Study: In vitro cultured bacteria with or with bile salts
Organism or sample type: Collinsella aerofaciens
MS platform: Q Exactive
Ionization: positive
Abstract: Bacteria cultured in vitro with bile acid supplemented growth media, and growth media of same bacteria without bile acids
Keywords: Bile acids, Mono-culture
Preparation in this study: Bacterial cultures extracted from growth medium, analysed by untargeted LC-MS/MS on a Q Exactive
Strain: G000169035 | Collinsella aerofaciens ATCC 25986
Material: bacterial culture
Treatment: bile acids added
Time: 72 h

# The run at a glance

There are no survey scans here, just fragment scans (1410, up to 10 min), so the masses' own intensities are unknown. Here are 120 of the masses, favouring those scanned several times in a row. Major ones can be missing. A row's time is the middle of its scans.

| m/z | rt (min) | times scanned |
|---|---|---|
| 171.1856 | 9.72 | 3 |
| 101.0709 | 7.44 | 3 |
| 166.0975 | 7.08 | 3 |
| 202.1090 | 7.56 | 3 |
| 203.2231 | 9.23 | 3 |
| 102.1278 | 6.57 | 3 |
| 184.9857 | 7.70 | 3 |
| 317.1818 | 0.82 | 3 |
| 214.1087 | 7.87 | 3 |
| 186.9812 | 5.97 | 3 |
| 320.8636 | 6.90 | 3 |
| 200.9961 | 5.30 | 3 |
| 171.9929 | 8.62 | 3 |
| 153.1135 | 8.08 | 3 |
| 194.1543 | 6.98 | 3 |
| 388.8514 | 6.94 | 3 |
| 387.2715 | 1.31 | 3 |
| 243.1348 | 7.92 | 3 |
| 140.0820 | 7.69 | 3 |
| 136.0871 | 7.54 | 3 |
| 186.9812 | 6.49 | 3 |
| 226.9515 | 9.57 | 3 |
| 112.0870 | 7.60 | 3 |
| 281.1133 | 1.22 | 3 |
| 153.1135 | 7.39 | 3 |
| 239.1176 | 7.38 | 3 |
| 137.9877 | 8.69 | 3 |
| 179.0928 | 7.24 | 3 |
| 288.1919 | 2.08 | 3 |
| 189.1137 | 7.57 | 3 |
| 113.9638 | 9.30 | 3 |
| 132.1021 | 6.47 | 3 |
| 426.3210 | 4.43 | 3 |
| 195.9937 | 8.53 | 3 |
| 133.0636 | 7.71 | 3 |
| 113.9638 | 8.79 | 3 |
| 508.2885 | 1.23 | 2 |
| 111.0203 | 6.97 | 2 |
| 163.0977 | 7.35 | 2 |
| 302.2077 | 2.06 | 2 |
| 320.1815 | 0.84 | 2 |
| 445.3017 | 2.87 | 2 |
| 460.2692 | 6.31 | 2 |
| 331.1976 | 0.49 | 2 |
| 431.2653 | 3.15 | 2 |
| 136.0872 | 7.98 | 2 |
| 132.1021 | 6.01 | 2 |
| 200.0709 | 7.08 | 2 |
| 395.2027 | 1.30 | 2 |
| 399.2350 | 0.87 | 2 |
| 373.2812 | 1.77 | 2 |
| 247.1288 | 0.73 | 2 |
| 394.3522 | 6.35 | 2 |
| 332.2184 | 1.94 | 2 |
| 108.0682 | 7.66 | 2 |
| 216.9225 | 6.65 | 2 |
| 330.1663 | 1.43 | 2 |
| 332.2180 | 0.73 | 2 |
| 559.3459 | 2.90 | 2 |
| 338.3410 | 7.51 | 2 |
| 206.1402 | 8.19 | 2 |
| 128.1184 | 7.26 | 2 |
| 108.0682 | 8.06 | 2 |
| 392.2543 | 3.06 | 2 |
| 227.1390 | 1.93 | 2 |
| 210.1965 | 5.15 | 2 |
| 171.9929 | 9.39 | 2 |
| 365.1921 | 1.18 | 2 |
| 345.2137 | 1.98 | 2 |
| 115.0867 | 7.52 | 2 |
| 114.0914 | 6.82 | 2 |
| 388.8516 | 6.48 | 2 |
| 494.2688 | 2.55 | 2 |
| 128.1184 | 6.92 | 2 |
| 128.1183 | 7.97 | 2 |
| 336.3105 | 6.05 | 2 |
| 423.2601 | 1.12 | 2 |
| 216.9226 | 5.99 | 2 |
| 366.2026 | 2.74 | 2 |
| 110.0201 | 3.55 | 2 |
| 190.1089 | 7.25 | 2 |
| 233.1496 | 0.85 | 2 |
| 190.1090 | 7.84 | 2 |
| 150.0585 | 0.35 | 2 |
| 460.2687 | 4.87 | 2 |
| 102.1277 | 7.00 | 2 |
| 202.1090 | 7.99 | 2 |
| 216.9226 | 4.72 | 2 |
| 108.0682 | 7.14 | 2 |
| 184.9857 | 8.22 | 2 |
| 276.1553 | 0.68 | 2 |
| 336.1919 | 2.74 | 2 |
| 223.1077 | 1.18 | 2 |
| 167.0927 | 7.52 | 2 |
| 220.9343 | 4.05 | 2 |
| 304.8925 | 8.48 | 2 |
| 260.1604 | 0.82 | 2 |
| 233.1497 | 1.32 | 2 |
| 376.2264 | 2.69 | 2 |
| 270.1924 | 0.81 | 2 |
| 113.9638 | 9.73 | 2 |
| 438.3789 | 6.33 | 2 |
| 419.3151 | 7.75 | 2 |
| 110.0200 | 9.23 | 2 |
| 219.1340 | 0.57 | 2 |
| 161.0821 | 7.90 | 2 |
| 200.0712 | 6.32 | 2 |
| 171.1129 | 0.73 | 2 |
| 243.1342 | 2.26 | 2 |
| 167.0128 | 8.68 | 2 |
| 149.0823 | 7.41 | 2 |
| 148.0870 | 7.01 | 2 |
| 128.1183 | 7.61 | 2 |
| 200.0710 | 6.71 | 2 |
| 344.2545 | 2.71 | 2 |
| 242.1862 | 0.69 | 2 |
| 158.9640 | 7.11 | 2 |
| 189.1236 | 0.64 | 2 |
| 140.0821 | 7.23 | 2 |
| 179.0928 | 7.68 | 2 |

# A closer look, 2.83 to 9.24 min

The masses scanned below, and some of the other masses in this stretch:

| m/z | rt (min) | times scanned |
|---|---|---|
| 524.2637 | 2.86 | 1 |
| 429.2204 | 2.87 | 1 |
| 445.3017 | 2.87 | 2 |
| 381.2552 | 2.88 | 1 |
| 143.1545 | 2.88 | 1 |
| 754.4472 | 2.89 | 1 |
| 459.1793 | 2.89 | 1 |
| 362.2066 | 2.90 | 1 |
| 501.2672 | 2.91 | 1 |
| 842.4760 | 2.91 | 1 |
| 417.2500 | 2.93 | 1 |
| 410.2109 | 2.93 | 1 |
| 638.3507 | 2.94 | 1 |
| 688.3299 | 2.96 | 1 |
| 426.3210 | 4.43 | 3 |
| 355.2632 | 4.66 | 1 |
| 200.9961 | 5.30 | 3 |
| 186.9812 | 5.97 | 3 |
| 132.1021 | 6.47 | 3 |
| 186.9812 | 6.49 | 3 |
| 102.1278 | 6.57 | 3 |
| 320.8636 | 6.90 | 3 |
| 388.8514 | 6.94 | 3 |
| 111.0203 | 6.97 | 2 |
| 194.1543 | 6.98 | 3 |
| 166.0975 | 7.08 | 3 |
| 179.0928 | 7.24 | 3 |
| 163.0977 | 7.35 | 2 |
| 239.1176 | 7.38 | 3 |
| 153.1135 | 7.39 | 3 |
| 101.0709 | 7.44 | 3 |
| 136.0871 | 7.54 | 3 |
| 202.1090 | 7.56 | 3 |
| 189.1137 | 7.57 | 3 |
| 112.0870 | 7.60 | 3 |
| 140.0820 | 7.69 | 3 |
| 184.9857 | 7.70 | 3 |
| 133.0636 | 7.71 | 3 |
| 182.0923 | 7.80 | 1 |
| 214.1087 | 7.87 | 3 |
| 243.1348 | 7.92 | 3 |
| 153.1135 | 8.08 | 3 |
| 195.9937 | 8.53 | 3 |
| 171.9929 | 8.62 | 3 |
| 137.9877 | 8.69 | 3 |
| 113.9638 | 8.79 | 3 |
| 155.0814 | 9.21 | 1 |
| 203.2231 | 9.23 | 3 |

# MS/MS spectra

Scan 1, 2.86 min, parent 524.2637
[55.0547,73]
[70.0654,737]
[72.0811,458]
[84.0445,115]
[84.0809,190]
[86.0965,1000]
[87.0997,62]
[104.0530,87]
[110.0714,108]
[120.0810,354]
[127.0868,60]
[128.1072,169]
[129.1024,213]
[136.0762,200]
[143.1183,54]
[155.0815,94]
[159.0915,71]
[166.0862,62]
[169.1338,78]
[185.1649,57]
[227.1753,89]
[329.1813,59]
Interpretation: Small ions: 169.1338 C9H17N2O+, 159.0915 C10H11N2+, 143.1183 C7H15N2O+, 136.0762 C8H10NO+, 129.1024 C6H13N2O+, 128.1072 C7H14NO+, 127.0868 C6H11N2O+, 120.0810 C8H10N+, 110.0714 C5H8N3+, 86.0965 C5H12N+, 84.0809 C5H10N+, 84.0445 C4H6NO+, 72.0811 C4H10N+, 70.0654 C4H8N+, 55.0547 C4H7+. Often a marker: 136.0762 (tyrosine immonium), 120.0810 (phenylalanine immonium), 86.0965 (leucine or isoleucine immonium); isomers are possible.

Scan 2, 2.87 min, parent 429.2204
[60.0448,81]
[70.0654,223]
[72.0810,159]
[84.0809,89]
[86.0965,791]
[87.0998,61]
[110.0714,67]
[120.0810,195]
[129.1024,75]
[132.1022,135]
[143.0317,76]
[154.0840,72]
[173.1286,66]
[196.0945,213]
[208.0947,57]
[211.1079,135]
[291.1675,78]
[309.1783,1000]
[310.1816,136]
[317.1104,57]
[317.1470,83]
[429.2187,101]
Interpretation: Small ions: 132.1022 C6H14NO2+, 129.1024 C6H13N2O+, 120.0810 C8H10N+, 110.0714 C5H8N3+, 86.0965 C5H12N+, 84.0809 C5H10N+, 72.0810 C4H10N+, 70.0654 C4H8N+, 60.0448 C2H6NO+. Often a marker: 120.0810 (phenylalanine immonium), 86.0965 (leucine or isoleucine immonium), 70.0654 (proline immonium); isomers are possible. Candidate ion formulas, none certain: C19H30N6NaO4+ 0.25.

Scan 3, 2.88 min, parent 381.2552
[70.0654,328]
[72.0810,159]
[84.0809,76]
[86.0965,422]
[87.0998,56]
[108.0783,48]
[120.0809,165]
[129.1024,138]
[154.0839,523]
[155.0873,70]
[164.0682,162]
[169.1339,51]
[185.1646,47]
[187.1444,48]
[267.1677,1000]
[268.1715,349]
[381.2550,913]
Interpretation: C18H35N3NaO4+; most likely C18H35N3O4 as [M+Na]+. No structure assigned. The selected precursor is its M+1 isotope peak.

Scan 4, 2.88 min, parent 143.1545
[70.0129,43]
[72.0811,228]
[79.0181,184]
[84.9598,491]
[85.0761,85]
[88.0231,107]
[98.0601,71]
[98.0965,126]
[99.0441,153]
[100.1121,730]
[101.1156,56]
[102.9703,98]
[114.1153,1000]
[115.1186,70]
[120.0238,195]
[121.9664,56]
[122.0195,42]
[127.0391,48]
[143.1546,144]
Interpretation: C8H19N2+; most likely C8H18N2 as [M+H]+. No structure assigned.
Fragment ions:
  72.0811 C4H10N+ loss of C4H9N
  85.0761 C4H9N2+ loss of C4H10
  98.0965 C6H12N+ loss of C2H7N
  100.1121 C6H14N+ loss of C2H5N
  143.1546 C8H19N2+ (precursor)

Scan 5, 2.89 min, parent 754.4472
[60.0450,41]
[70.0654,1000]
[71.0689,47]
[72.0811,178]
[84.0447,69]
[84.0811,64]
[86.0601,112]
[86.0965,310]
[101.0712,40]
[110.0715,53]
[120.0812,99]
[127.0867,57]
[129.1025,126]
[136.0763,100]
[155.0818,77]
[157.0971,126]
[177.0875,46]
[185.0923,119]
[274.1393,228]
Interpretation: Small ions: 155.0818 C7H11N2O2+, 136.0763 C8H10NO+, 129.1025 C6H13N2O+, 127.0867 C6H11N2O+, 120.0812 C8H10N+, 110.0715 C5H8N3+, 86.0965 C5H12N+, 86.0601 C4H8NO+, 84.0811 C5H10N+, 84.0447 C4H6NO+, 72.0811 C4H10N+, 70.0654 C4H8N+. Often a marker: 86.0965 (leucine or isoleucine immonium), 70.0654 (proline immonium); isomers are possible.

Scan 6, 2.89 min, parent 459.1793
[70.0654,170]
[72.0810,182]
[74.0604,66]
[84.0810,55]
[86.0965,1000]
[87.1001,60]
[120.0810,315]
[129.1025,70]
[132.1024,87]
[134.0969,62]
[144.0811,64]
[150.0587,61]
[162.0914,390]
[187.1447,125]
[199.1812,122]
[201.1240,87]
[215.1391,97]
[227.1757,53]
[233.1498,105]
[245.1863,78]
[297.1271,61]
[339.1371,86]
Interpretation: Small ions: 144.0811 C10H10N+, 134.0969 C9H12N+, 132.1024 C6H14NO2+, 129.1025 C6H13N2O+, 120.0810 C8H10N+, 86.0965 C5H12N+, 84.0810 C5H10N+, 74.0604 C3H8NO+, 72.0810 C4H10N+, 70.0654 C4H8N+. Often a marker: 120.0810 (phenylalanine immonium), 86.0965 (leucine or isoleucine immonium), 70.0654 (proline immonium); isomers are possible. Candidate ion formulas, none certain: C20H31N2O8S+ 0.42.

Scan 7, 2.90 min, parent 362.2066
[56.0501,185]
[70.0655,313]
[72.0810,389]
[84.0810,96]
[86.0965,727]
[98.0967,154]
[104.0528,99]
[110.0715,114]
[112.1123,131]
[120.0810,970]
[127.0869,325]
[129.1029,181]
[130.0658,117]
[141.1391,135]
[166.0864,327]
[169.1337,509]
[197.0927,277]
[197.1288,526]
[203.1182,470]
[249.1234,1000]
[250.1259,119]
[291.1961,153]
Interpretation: Ion formula probably C19H28N3O4+. This scan alone may not settle the call.
Fragment ions:
  56.0501 C3H6N+
  70.0655 C4H8N+
  72.0810 C4H10N+
  84.0810 C5H10N+
  86.0965 C5H12N+
  98.0967 C6H12N+
  110.0715 C5H8N3+
  112.1123 C7H14N+
  120.0810 C8H10N+
  127.0869 C6H11N2O+
  129.1029 C6H13N2O+
  130.0658 C9H8N+
  141.1391 C8H17N2+
  166.0864 C9H12NO2+
  169.1337 C9H17N2O+
  197.0927 C9H13N2O3+
  197.1288 C10H17N2O2+
  203.1182 C12H15N2O+
  249.1234 C13H17N2O3+
  291.1961 C18H27O3+ loss of CHN3O

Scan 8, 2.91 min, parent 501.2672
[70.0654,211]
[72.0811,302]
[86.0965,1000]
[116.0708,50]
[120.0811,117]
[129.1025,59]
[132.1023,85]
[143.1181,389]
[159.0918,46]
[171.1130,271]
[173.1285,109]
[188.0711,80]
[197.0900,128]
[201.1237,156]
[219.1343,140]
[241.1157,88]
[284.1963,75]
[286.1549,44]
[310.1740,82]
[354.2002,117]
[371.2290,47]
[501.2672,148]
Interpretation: Ion formula probably C24H38N4NaO6+. This ion alone may not settle the call.
Fragment ions:
  70.0654 C4H8N+
  72.0811 C4H10N+
  86.0965 C5H12N+
  116.0708 C5H10NO2+
  120.0811 C8H10N+
  129.1025 C6H13N2O+
  132.1023 C6H14NO2+
  143.1181 C7H15N2O+
  159.0918 C10H11N2+
  171.1130 C8H15N2O2+
  173.1285 C8H17N2O2+
  188.0711 C11H10NO2+
  197.0900 C7H14N2NaO3+
  201.1237 C9H17N2O3+
  219.1343 C9H19N2O4+
  286.1549 C16H20N3O2+
  310.1740 C13H25N3NaO4+
  354.2002 C15H29N3NaO5+
  371.2290 C17H31N4O5+
  501.2672 C24H38N4NaO6+ (precursor)

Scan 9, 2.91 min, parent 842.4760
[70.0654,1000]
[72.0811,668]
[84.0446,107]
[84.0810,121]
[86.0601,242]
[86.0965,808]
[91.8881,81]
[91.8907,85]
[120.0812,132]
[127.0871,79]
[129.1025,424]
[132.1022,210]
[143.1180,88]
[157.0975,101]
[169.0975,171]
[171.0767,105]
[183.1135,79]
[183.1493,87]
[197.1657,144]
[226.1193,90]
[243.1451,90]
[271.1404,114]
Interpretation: Small ions: 171.0767 C7H11N2O3+, 169.0975 C8H13N2O2+, 157.0975 C7H13N2O2+, 143.1180 C7H15N2O+, 132.1022 C6H14NO2+, 129.1025 C6H13N2O+, 127.0871 C6H11N2O+, 120.0812 C8H10N+, 86.0965 C5H12N+, 86.0601 C4H8NO+, 84.0810 C5H10N+, 84.0446 C4H6NO+, 72.0811 C4H10N+, 70.0654 C4H8N+. Often a marker: 86.0965 (leucine or isoleucine immonium), 70.0654 (proline immonium); isomers are possible.

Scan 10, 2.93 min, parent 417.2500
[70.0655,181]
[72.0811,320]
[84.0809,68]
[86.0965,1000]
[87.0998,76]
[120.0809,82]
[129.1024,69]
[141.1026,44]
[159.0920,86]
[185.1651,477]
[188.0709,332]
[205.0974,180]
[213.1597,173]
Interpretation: Tentatively CCC(C)C(N)C(=O)NC(C(=O)NC(Cc1c[nH]c2ccccc12)C(=O)O)C(C)C or a related isomer (C22H32N4O4, [M+H]+). Likely class: Polypeptides.
Fragment ions:
  70.0655 C4H8N+
  72.0811 C4H10N+
  84.0809 C5H10N+
  86.0965 C5H12N+
  120.0809 C8H10N+
  129.1024 C6H13N2O+
  141.1026 C7H13N2O+
  159.0920 C10H11N2+
  185.1651 C10H21N2O+
  188.0709 C11H10NO2+
  205.0974 C11H13N2O2+
  213.1597 C11H21N2O2+
Structure candidates for C22H32N4O4 [M+H]+, most likely first:
  CCC(C)C(N)C(=O)NC(C(=O)NC(Cc1c[nH]c2ccccc12)C(=O)O)C(C)C 15%
  CCC(C)C(NC(=O)C(N)C(C)C)C(=O)NC(Cc1c[nH]c2ccccc12)C(=O)O 8%
  CC(C)CC(N)C(=O)NC(C(=O)NC(Cc1c[nH]c2ccccc12)C(=O)O)C(C)C 8%
  none of these 69%

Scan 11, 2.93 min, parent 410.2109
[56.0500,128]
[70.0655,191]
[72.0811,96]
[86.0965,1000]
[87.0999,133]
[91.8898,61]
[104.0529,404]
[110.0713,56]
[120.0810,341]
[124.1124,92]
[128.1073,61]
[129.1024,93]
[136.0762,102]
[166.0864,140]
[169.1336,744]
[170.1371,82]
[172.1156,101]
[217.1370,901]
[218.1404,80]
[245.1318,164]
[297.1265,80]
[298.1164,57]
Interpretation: Tentatively Ile-Met-Phe, CCC(C)C(N)C(=O)NC(CCSC)C(=O)NC(Cc1ccccc1)C(=O)O or a related isomer (C20H31N3O4S, [M+H]+).
Fragment ions:
  56.0500 C3H6N+
  70.0655 C4H8N+
  72.0811 C4H10N+
  86.0965 C5H12N+
  104.0529 C4H10NS+
  110.0713 C5H8N3+
  120.0810 C8H10N+
  124.1124 C8H14N+
  128.1073 C7H14NO+
  129.1024 C6H13N2O+
  136.0762 C8H10NO+
  166.0864 C9H12NO2+
  169.1336 C9H17N2O+
  172.1156 C9H18NS+
  217.1370 C10H21N2OS+
  297.1265 C14H21N2O3S+
Structure candidates for C20H31N3O4S [M+H]+, most likely first:
  Ile-Met-Phe, CCC(C)C(N)C(=O)NC(CCSC)C(=O)NC(Cc1ccccc1)C(=O)O 12%
  Leu-Met-Phe, CSCCC(NC(=O)C(N)CC(C)C)C(=O)NC(Cc1ccccc1)C(=O)O 7%
  none of these 81%

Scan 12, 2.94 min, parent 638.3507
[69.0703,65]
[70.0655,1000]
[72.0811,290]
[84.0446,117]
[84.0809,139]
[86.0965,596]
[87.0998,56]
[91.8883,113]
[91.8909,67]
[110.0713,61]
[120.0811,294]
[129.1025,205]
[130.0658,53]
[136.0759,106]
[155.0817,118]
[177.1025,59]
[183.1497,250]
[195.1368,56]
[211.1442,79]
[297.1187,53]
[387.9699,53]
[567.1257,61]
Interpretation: Ion formula probably C29H48N7O9+. This ion alone may not settle the call.
Fragment ions:
  69.0703 C5H9+
  70.0655 C4H8N+
  72.0811 C4H10N+
  84.0446 C4H6NO+
  84.0809 C5H10N+
  86.0965 C5H12N+
  110.0713 C5H8N3+
  120.0811 C8H10N+
  129.1025 C6H13N2O+
  130.0658 C9H8N+
  136.0759 C8H10NO+
  155.0817 C7H11N2O2+
  177.1025 C10H13N2O+
  183.1497 C10H19N2O+
  211.1442 C11H19N2O2+

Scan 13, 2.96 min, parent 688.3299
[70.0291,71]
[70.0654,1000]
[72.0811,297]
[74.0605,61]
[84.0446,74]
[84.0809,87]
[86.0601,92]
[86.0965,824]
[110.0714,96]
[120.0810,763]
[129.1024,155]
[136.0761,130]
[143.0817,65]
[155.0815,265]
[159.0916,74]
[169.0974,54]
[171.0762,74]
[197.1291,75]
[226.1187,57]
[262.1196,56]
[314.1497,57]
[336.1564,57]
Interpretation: Small ions: 171.0762 C7H11N2O3+, 169.0974 C8H13N2O2+, 159.0916 C10H11N2+, 143.0817 C6H11N2O2+, 136.0761 C8H10NO+, 129.1024 C6H13N2O+, 120.0810 C8H10N+, 110.0714 C5H8N3+, 86.0965 C5H12N+, 86.0601 C4H8NO+, 84.0809 C5H10N+, 84.0446 C4H6NO+, 74.0605 C3H8NO+, 72.0811 C4H10N+, 70.0654 C4H8N+, 70.0291 C3H4NO+. Often a marker: 120.0810 (phenylalanine immonium), 86.0965 (leucine or isoleucine immonium), 70.0654 (proline immonium); isomers are possible.

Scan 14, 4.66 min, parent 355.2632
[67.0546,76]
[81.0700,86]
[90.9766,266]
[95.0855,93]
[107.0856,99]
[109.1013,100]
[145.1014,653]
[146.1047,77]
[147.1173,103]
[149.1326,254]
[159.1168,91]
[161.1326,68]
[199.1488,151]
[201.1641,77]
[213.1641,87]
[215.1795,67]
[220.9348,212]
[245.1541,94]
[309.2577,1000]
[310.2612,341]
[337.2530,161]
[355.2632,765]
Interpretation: [M+H-2H2O]+ of C24H38O4; best candidate, uncertain: 12-Ketolithocholic acid, CC(CCC(=O)O)C1CCC2C3CCC4CC(O)CCC4(C)C3CC(=O)C12C. Likely class: Steroids and steroid derivatives.
Fragment ions:
  67.0546 C5H7+
  81.0700 C6H9+
  95.0855 C7H11+
  107.0856 C8H11+
  109.1013 C8H13+
  145.1014 C11H13+
  147.1173 C11H15+
  149.1326 C11H17+
  159.1168 C12H15+
  161.1326 C12H17+
  199.1488 C15H19+
  201.1641 C15H21+
  213.1641 C16H21+
  215.1795 C16H23+
  245.1541 C16H21O2+
  309.2577 C23H33+ loss of CH2O2
  337.2530 C24H33O+ loss of H2O
  355.2632 C24H35O2+ (precursor)
Structure candidates for C24H38O4 [M+H-2H2O]+, most likely first:
  12-Ketolithocholic acid, CC(CCC(=O)O)C1CCC2C3CCC4CC(O)CCC4(C)C3CC(=O)C12C 70%
  none of these 30%

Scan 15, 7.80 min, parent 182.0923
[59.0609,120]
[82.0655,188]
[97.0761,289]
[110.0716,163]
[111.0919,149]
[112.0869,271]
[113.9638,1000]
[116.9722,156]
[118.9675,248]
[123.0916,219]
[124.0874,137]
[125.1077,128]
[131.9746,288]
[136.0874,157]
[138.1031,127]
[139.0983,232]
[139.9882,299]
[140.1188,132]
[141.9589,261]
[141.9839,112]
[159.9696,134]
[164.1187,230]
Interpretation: Ion formula probably C8H12N3O2+. The call may need more than this one scan. Some main peaks are unassigned, so the spectrum may be mixed.

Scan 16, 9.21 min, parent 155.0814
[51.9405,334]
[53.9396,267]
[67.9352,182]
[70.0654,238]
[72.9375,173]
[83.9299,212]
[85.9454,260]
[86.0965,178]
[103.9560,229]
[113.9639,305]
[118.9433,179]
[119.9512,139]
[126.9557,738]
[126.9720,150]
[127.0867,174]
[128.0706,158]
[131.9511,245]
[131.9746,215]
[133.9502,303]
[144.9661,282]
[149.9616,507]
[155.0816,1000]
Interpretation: C7H11N2O2+; most likely C7H10N2O2 as [M+H]+. No structure assigned. Some main peaks are unassigned, so the spectrum may be mixed.

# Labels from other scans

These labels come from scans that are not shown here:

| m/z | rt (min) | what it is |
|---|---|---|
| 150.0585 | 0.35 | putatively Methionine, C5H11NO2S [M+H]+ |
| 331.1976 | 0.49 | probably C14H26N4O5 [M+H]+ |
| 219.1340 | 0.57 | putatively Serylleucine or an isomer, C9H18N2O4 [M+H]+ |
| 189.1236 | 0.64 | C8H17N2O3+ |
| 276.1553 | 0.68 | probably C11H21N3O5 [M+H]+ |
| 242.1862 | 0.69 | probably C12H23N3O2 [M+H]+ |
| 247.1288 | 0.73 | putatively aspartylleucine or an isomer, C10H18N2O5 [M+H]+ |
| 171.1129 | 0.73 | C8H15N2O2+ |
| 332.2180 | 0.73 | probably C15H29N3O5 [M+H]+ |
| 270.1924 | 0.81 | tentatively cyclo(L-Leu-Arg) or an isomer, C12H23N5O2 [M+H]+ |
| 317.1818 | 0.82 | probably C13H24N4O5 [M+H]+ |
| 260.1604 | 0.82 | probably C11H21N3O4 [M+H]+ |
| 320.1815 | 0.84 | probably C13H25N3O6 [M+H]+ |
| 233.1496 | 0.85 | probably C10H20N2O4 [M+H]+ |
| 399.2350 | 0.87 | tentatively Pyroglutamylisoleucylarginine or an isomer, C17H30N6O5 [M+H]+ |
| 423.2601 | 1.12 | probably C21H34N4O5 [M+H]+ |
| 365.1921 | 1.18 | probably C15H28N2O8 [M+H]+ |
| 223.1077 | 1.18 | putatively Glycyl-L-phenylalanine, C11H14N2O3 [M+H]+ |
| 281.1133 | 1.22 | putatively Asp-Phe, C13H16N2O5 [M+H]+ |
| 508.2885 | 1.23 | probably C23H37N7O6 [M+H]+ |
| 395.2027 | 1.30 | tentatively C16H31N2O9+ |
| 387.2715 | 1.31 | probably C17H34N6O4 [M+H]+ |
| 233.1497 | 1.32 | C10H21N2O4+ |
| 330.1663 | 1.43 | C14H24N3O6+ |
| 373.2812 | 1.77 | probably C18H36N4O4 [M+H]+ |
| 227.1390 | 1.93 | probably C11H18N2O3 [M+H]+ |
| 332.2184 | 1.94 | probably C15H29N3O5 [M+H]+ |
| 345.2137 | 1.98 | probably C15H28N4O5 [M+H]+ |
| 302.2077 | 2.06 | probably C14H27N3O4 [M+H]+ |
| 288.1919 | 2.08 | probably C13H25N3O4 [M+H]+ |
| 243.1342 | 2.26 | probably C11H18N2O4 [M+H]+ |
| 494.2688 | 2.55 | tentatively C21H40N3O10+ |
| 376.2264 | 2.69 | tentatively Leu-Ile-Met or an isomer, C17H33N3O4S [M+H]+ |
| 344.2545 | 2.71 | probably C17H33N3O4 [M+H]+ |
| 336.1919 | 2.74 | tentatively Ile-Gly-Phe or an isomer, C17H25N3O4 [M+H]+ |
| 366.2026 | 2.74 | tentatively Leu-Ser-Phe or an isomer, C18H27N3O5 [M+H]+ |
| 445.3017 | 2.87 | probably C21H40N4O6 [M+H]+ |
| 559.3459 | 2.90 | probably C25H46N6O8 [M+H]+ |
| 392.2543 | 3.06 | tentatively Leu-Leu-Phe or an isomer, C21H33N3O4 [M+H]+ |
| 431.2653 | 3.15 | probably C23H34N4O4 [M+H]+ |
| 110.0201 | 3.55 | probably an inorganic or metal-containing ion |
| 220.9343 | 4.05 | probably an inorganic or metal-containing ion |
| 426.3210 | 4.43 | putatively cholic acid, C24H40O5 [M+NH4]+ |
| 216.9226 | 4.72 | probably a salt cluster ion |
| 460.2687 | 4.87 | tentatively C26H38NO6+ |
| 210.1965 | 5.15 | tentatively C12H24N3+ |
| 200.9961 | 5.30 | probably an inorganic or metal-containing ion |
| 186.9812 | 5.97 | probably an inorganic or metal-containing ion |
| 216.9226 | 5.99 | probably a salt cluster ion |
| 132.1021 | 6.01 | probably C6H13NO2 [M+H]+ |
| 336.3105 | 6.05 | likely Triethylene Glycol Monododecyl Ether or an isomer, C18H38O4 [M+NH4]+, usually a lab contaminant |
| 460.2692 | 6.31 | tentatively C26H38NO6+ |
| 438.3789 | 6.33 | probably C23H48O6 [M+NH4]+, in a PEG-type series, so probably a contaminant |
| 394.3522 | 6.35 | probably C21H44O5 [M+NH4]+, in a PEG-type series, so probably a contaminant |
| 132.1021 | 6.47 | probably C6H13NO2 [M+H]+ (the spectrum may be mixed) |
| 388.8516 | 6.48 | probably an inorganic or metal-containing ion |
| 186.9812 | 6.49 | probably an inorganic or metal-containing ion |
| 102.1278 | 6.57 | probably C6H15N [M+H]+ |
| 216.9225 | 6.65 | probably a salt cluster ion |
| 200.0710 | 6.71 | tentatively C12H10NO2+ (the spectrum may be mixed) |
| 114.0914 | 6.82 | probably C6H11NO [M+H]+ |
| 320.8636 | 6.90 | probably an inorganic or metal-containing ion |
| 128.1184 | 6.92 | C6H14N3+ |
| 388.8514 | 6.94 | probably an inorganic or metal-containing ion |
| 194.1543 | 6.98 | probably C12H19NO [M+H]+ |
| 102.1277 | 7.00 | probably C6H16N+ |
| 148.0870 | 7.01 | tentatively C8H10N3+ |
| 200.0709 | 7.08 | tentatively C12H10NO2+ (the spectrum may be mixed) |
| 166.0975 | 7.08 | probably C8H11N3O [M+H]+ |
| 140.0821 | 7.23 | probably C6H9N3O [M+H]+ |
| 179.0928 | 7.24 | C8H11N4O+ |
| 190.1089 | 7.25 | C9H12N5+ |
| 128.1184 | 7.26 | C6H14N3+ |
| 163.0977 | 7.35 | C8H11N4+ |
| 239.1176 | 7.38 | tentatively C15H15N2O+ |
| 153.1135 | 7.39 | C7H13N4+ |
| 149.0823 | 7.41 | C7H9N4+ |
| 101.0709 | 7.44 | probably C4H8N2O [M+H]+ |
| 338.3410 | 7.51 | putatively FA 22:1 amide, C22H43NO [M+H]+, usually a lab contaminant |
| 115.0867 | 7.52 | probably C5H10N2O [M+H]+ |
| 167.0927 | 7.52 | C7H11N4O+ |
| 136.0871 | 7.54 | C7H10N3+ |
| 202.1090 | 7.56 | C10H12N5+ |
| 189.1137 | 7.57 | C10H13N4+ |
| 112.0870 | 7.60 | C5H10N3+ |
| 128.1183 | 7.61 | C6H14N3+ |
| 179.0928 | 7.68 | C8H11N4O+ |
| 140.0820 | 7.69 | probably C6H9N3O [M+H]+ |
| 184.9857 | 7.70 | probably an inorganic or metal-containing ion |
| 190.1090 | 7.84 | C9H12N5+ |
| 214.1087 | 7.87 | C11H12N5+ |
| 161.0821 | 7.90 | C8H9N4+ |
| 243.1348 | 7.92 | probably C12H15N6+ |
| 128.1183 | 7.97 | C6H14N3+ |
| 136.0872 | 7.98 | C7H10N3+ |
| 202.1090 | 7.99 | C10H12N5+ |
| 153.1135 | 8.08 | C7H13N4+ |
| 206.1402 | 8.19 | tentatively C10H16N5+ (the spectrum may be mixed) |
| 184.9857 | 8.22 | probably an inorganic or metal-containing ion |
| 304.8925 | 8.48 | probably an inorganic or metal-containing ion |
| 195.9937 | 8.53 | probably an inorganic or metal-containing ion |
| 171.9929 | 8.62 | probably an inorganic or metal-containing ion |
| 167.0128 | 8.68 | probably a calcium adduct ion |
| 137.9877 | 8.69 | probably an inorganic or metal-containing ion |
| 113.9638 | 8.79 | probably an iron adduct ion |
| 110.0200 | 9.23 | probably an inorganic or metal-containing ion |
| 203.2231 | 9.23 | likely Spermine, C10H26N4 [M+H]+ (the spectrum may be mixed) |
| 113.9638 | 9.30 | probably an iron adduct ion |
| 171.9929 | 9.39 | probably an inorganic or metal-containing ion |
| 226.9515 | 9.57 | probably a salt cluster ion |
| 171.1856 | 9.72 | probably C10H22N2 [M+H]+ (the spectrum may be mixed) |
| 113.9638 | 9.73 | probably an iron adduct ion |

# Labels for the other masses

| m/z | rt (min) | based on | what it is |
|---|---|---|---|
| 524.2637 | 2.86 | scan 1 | unlabelled |
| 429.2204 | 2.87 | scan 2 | unlabelled |
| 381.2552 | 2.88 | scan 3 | perhaps an isotope peak of C18H35N3NaO4+ |
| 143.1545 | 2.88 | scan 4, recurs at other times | probably C8H18N2 [M+H]+ (perhaps background, or a peak's tail) |
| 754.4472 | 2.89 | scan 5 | unlabelled |
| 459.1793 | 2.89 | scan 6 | unlabelled |
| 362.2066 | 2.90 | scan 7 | tentatively C19H28N3O4+ |
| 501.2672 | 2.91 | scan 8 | tentatively C24H38N4NaO6+ |
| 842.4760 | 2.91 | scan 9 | unlabelled |
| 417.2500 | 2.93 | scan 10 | tentatively CCC(C)C(N)C(=O)NC(C(=O)NC(Cc1c[nH]c2ccccc12)C(=O)O)C(C)C or an isomer, C22H32N4O4 [M+H]+ |
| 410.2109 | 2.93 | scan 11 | tentatively Ile-Met-Phe or an isomer, C20H31N3O4S [M+H]+ |
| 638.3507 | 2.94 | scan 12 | tentatively C29H48N7O9+ |
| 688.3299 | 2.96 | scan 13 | unlabelled |
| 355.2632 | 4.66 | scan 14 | tentatively 12-Ketolithocholic acid, C24H38O4 [M+H-2H2O]+ |
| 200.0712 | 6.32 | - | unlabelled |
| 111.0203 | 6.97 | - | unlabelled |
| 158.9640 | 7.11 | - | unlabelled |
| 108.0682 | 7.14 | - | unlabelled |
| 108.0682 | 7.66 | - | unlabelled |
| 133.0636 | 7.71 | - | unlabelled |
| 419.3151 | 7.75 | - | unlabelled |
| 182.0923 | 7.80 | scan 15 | tentatively C8H12N3O2+ (the spectrum may be mixed) |
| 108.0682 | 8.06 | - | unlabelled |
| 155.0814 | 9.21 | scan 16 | probably C7H10N2O2 [M+H]+ (the spectrum may be mixed) |